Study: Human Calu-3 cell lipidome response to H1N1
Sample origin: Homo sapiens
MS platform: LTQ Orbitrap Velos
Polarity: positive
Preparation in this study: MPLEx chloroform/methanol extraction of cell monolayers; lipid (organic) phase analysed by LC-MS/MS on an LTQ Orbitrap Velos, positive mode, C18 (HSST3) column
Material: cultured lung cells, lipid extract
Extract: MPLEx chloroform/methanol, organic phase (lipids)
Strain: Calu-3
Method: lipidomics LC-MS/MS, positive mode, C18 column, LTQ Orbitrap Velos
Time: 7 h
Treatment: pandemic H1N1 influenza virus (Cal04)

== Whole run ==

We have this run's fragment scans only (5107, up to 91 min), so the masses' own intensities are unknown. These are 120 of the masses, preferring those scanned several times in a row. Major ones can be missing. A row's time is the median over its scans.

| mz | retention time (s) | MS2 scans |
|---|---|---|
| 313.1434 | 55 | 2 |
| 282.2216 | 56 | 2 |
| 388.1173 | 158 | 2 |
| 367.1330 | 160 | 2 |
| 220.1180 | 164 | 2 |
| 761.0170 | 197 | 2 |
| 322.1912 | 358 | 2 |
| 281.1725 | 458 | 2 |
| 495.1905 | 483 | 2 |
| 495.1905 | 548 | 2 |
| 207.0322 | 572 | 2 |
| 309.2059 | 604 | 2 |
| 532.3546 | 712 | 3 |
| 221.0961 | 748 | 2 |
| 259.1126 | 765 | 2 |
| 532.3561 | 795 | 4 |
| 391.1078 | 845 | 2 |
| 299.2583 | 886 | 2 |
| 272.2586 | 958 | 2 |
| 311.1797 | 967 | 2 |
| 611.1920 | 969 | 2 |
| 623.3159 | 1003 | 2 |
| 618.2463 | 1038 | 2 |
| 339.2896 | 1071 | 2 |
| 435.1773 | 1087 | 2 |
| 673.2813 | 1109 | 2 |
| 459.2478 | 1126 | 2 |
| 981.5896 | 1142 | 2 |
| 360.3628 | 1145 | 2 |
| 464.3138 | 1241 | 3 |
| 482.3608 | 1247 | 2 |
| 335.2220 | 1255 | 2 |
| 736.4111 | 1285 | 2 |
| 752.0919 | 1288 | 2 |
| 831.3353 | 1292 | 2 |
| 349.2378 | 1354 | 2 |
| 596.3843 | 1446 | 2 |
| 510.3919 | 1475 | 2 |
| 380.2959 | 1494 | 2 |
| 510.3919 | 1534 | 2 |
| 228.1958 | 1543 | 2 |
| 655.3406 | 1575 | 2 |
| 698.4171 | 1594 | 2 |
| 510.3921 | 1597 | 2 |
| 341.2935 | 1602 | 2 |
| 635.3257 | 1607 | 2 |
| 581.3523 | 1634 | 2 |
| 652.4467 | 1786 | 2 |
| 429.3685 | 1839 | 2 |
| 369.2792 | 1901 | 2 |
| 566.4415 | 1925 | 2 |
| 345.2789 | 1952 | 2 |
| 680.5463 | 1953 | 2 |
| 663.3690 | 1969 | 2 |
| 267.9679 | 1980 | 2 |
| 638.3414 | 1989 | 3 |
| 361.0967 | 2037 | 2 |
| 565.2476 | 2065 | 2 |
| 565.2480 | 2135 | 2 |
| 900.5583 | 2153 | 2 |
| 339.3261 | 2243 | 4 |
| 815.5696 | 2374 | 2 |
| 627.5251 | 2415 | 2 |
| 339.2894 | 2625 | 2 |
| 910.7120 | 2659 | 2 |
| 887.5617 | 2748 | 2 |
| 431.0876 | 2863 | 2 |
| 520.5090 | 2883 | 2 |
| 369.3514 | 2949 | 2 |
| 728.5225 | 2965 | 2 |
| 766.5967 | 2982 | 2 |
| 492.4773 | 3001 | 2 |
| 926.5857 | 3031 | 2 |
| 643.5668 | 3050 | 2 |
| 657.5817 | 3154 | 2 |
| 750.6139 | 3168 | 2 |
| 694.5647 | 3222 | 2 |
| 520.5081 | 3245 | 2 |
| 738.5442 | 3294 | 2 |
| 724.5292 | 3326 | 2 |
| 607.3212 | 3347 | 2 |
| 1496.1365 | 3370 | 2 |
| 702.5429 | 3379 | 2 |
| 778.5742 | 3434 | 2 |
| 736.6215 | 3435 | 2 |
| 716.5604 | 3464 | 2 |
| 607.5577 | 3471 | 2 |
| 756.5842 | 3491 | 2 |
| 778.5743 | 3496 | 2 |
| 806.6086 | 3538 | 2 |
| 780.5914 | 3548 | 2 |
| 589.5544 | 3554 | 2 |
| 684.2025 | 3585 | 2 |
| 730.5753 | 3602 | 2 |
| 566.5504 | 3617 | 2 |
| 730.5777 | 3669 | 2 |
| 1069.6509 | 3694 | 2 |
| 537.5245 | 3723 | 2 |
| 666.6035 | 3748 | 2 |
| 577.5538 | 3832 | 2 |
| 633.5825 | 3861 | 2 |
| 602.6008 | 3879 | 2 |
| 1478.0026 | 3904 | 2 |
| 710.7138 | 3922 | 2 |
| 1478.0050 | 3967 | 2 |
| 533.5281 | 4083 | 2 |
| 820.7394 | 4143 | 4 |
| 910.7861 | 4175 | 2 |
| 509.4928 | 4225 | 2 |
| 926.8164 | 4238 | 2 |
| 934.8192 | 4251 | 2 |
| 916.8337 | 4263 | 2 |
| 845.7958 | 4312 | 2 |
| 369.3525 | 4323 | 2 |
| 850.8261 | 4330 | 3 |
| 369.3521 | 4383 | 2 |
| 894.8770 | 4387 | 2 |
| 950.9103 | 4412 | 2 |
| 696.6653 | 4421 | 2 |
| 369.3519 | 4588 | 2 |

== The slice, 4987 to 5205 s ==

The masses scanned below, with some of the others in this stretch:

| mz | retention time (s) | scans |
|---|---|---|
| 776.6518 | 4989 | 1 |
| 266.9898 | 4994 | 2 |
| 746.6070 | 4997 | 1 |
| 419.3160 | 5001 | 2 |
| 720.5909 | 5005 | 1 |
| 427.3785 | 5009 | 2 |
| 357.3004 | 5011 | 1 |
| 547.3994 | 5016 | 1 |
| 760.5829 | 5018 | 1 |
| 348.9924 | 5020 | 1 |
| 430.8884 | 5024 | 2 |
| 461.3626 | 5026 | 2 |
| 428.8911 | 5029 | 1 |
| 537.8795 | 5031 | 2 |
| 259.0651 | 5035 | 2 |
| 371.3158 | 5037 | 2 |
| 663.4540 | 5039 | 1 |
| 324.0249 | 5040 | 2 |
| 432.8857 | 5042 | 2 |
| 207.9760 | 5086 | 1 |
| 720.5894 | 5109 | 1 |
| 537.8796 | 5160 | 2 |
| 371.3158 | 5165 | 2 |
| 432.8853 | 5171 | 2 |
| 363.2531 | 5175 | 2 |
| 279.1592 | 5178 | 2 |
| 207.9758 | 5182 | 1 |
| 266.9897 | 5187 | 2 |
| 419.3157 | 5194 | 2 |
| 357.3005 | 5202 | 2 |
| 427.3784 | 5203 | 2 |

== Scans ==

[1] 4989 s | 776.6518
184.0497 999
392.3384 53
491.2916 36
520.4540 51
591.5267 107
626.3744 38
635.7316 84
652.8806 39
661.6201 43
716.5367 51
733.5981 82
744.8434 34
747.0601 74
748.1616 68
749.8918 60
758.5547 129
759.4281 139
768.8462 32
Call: Best ion formula, uncertain: C44H91NO7P+. (p = 0.61)

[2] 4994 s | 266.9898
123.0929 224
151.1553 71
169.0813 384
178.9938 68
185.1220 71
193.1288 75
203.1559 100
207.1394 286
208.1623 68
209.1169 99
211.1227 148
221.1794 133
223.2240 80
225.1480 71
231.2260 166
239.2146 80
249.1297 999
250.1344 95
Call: Reads as inorganic or metal-containing ion. A better scan would help confirm this. (p = 0.78)

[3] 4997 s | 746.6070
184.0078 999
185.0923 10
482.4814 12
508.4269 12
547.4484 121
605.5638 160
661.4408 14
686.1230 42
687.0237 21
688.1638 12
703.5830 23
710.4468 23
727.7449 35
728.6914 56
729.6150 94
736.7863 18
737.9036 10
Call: Best ion formula, uncertain: C42H85NO7P+.

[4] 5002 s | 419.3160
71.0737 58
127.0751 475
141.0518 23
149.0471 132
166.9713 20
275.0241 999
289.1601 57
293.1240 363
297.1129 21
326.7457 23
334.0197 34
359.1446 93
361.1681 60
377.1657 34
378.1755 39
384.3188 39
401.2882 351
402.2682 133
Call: Best ion formula, uncertain: C26H43O4+. A better scan would help confirm this. Some main peaks are unassigned, so the spectrum may be mixed.

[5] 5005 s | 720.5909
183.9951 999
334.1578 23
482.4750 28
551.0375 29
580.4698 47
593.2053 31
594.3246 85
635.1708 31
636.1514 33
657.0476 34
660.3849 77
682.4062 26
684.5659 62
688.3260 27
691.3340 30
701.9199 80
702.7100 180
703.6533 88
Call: Best ion formula, uncertain: C40H83NO7P+.

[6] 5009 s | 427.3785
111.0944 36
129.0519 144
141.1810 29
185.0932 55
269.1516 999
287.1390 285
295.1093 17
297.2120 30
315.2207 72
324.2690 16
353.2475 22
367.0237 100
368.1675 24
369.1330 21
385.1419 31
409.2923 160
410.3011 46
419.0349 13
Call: The ion is C26H51O4+. A better scan would help confirm this. Some main peaks are unassigned, so the spectrum may be mixed.

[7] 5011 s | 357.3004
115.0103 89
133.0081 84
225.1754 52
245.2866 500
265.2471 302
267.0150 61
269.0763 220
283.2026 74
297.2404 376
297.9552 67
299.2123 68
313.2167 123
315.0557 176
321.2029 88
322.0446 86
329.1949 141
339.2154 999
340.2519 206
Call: Best ion formula, uncertain: C21H41O4+. A better scan would help confirm this.

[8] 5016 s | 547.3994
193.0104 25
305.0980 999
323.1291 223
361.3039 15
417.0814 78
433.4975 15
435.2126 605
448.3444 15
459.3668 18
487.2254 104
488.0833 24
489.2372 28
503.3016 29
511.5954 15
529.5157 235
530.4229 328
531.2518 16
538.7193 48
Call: The ion is C33H55O6+. A better scan would help confirm this. Some main peaks are unassigned, so the spectrum may be mixed.

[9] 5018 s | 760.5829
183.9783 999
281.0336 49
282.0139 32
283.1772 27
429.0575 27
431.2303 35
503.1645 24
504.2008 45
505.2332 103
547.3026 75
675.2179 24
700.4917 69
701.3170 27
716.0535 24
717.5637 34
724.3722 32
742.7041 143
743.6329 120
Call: Best ion formula, uncertain: C42H83NO8P+. A better scan would help confirm this.

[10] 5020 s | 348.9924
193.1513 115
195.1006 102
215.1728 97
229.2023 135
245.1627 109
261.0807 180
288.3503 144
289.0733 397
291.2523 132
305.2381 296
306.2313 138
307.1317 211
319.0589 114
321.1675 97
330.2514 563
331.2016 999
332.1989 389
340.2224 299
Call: Reads as inorganic or metal-containing ion. A better scan would help confirm this. (p = 0.78)

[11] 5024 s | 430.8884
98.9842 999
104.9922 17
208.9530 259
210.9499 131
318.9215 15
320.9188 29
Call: Reads as inorganic or metal-containing ion. (p = 0.80)

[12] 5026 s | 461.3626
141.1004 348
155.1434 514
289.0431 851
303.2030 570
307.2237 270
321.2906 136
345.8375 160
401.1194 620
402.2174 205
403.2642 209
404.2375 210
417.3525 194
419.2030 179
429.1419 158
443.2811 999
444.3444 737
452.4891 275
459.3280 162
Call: Best ion formula, uncertain: C29H49O4+.

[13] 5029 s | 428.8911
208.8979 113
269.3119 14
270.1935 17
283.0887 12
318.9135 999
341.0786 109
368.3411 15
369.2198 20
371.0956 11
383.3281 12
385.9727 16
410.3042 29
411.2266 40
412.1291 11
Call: Likely Tris(1,3-dichloro-2-propyl) phosphate, O=P(OC(CCl)CCl)(OC(CCl)CCl)OC(CCl)CCl (C9H15Cl6O4P, [M+H]+). (p = 0.75). Likely class: Organic phosphoric acids and derivatives. A better scan would help confirm this.
Possible structures for C9H15Cl6O4P [M+H]+ (probability): Tris(1,3-dichloro-2-propyl) phosphate, O=P(OC(CCl)CCl)(OC(CCl)CCl)OC(CCl)CCl 0.75; not listed 0.25

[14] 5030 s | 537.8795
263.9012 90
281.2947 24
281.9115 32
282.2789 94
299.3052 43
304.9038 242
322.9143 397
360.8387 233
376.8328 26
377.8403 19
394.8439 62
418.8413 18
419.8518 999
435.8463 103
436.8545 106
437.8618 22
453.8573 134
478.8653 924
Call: Reads as inorganic or metal-containing ion. (p = 0.80)

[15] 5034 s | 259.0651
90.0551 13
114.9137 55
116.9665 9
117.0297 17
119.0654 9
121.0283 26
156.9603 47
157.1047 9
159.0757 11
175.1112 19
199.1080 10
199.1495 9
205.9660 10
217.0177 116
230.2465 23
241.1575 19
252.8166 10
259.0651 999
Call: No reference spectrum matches. No formula scored well. Neutral losses: C3H6 to 217.0177. By mass alone: 159.0757 C6H11N2O3+.

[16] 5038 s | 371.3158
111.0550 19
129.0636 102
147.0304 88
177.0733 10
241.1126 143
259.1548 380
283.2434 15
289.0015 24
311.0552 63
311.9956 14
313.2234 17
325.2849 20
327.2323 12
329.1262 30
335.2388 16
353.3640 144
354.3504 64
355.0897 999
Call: The ion is C22H43O4+. A better scan would help confirm this. Some main peaks are unassigned, so the spectrum may be mixed.

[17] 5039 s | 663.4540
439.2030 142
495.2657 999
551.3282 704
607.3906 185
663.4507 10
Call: Likely Tris(2,4-di-tert-butylphenyl)phosphate, CC(C)(C)c1ccc(OP(=O)(Oc2ccc(C(C)(C)C)cc2C(C)(C)C)Oc2ccc(C(C)(C)C)cc2C(C)(C)C)c(C(C)(C)C)c1 (C42H63O4P, [M+H]+). (p = 0.80). Likely class: Organic phosphoric acids and derivatives.
Assigned peaks: 663.4507 C42H64O4P+ precursor; 607.3906 C38H56O4P+ loss of C4H8; 551.3282 C34H48O4P+ loss of C8H16; 495.2657 C30H40O4P+ loss of C12H24; 439.2030 C26H32O4P+
Possible structures for C42H63O4P [M+H]+ (probability): Tris(2,4-di-tert-butylphenyl)phosphate, CC(C)(C)c1ccc(OP(=O)(Oc2ccc(C(C)(C)C)cc2C(C)(C)C)Oc2ccc(C(C)(C)C)cc2C(C)(C)C)c(C(C)(C)C)c1 0.80; tris(3,5-ditert-butylphenyl) phosphate, CC(C)(C)c1cc(OP(=O)(Oc2cc(C(C)(C)C)cc(C(C)(C)C)c2)Oc2cc(C(C)(C)C)cc(C(C)(C)C)c2)cc(C(C)(C)C)c1 0.04; not listed 0.16

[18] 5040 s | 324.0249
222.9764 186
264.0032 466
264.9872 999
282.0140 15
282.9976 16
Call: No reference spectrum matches. Ranked ion formulas (unconfirmed): C8H16KNO8P+, score 0.12. Neutral losses: C2H4O2 to 264.0032.

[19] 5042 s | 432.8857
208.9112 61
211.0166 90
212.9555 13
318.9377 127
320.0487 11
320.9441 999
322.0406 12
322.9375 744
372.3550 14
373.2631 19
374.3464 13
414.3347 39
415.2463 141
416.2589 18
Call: Reads as inorganic or metal-containing ion. A better scan would help confirm this. (p = 0.78)

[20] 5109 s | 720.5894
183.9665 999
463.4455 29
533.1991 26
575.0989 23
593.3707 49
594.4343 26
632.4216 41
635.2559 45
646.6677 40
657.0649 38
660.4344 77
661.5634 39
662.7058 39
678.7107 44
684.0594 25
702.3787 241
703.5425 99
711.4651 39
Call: Best ion formula, uncertain: C40H83NO7P+. Some main peaks are unassigned, so the spectrum may be mixed.

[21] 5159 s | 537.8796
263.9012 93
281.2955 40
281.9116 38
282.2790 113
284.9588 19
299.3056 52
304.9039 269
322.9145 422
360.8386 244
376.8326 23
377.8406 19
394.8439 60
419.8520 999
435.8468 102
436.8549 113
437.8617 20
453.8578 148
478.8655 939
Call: Reads as inorganic or metal-containing ion. (p = 0.80)

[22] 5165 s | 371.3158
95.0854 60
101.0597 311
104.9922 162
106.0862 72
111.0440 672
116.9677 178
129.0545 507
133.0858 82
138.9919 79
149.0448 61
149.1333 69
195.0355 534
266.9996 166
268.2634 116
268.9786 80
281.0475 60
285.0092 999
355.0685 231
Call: The ion is C22H43O4+.

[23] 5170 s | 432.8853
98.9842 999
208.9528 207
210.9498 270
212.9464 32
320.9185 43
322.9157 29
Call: Reads as inorganic or metal-containing ion. (p = 0.80)

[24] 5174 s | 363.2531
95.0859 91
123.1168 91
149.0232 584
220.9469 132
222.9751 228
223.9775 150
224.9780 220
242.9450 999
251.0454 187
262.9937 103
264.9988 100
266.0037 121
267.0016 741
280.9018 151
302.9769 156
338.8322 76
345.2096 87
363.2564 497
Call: Best ion formula, uncertain: C22H35O4+. Some main peaks are unassigned, so the spectrum may be mixed.

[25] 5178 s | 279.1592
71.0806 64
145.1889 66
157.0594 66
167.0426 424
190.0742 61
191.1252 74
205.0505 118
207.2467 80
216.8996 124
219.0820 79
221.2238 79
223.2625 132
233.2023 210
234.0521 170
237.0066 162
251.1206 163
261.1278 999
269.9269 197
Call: The ion is C16H23O4+. A better scan would help confirm this.

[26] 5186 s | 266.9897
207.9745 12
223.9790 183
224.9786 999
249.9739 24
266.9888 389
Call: Reads as inorganic or metal-containing ion. (p = 0.80)

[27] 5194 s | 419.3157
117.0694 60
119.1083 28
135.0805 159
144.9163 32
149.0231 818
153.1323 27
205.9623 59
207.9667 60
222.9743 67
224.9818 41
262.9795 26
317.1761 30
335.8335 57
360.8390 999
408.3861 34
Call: Best ion formula, uncertain: C26H43O4+. A better scan would help confirm this.

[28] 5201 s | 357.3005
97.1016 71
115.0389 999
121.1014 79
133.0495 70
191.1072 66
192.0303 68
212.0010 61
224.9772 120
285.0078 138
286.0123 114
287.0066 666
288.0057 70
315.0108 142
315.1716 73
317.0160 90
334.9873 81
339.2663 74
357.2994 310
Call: Ion C21H41O4+, likely [M+H]+ of C21H40O4; structure open.

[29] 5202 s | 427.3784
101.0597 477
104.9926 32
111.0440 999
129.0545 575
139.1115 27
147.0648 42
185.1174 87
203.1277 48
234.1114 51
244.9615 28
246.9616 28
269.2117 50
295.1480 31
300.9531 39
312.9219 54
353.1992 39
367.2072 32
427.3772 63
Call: Ion C26H51O4+, likely [M+H]+ of C26H50O4; structure open. (p = 0.97). Likely class: Fatty Acyls.
Assigned peaks: 427.3772 C26H51O4+ precursor; 269.2117 C16H29O3+ loss of C10H22O; 203.1277 C10H19O4+; 185.1174 C10H17O3+; 147.0648 C6H11O4+; 129.0545 C6H9O3+; 111.0440 C6H7O2+; 101.0597 C5H9O2+
Possible structures for C26H50O4 [M+H]+ (probability): bis(8-methylnonyl) hexanedioate, CC(C)CCCCCCCOC(=O)CCCCC(=O)OCCCCCCCC(C)C 0.21; didecyl hexanedioate, CCCCCCCCCCOC(=O)CCCCC(=O)OCCCCCCCCCC 0.08; bis(5-methyl-2-propan-2-ylhexyl) hexanedioate, CC(C)CCC(COC(=O)CCCCC(=O)OCC(CCC(C)C)C(C)C)C(C)C 0.03; not listed 0.68

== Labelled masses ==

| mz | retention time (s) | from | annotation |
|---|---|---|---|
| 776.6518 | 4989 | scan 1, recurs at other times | tentatively C44H91NO7P+ (perhaps background, or a peak's tail) |
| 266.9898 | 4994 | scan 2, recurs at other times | probably an inorganic or metal-containing ion (perhaps background, or a peak's tail) |
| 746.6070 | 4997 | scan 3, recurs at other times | tentatively C42H85NO7P+ (perhaps background, or a peak's tail) |
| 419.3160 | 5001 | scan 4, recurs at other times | tentatively C26H43O4+ (the spectrum may be mixed) (perhaps background, or a peak's tail) |
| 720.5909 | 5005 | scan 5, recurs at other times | tentatively C40H83NO7P+ (perhaps background, or a peak's tail) |
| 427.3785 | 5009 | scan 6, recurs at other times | probably C26H51O4+ (the spectrum may be mixed) (perhaps background, or a peak's tail) |
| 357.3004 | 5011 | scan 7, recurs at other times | tentatively C21H41O4+ (perhaps background, or a peak's tail) |
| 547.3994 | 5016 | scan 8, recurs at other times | probably C33H55O6+ (the spectrum may be mixed) (perhaps background, or a peak's tail) |
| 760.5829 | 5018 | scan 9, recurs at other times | tentatively C42H83NO8P+ (perhaps background, or a peak's tail) |
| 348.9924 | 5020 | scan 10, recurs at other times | probably an inorganic or metal-containing ion (perhaps background, or a peak's tail) |
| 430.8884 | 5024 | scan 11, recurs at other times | probably an inorganic or metal-containing ion (perhaps background, or a peak's tail) |
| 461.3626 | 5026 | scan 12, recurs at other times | tentatively C29H49O4+ (perhaps background, or a peak's tail) |
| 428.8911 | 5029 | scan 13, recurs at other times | likely Tris(1,3-dichloro-2-propyl) phosphate, C9H15Cl6O4P [M+H]+, usually a lab contaminant (perhaps background, or a peak's tail) |
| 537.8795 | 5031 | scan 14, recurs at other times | probably an inorganic or metal-containing ion (perhaps background, or a peak's tail) |
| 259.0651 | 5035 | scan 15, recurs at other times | no label (perhaps background, or a peak's tail) |
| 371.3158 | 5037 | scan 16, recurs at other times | probably C22H43O4+ (the spectrum may be mixed) (perhaps background, or a peak's tail) |
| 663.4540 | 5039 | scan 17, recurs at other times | likely Tris(2,4-di-tert-butylphenyl)phosphate, C42H63O4P [M+H]+, usually a lab contaminant (perhaps background, or a peak's tail) |
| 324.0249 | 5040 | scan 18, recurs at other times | no label (perhaps background, or a peak's tail) |
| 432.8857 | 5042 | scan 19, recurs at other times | probably an inorganic or metal-containing ion (perhaps background, or a peak's tail) |
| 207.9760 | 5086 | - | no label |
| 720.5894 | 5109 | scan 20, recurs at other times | tentatively C40H83NO7P+ (the spectrum may be mixed) (perhaps background, or a peak's tail) |
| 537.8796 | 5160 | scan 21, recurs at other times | probably an inorganic or metal-containing ion (perhaps background, or a peak's tail) |
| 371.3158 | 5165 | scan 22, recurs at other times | probably C22H43O4+ (perhaps background, or a peak's tail) |
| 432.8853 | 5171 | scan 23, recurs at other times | probably an inorganic or metal-containing ion (perhaps background, or a peak's tail) |
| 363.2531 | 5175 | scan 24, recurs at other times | tentatively C22H35O4+ (the spectrum may be mixed) (perhaps background, or a peak's tail) |
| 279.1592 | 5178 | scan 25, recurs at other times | probably C16H23O4+ (perhaps background, or a peak's tail) |
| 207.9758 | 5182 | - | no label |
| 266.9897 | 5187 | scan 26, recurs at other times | probably an inorganic or metal-containing ion (perhaps background, or a peak's tail) |
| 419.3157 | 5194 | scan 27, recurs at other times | tentatively C26H43O4+ (perhaps background, or a peak's tail) |
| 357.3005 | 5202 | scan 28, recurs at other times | probably C21H40O4 [M+H]+ (perhaps background, or a peak's tail) |
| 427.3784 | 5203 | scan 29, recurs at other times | probably C26H50O4 [M+H]+ (perhaps background, or a peak's tail) |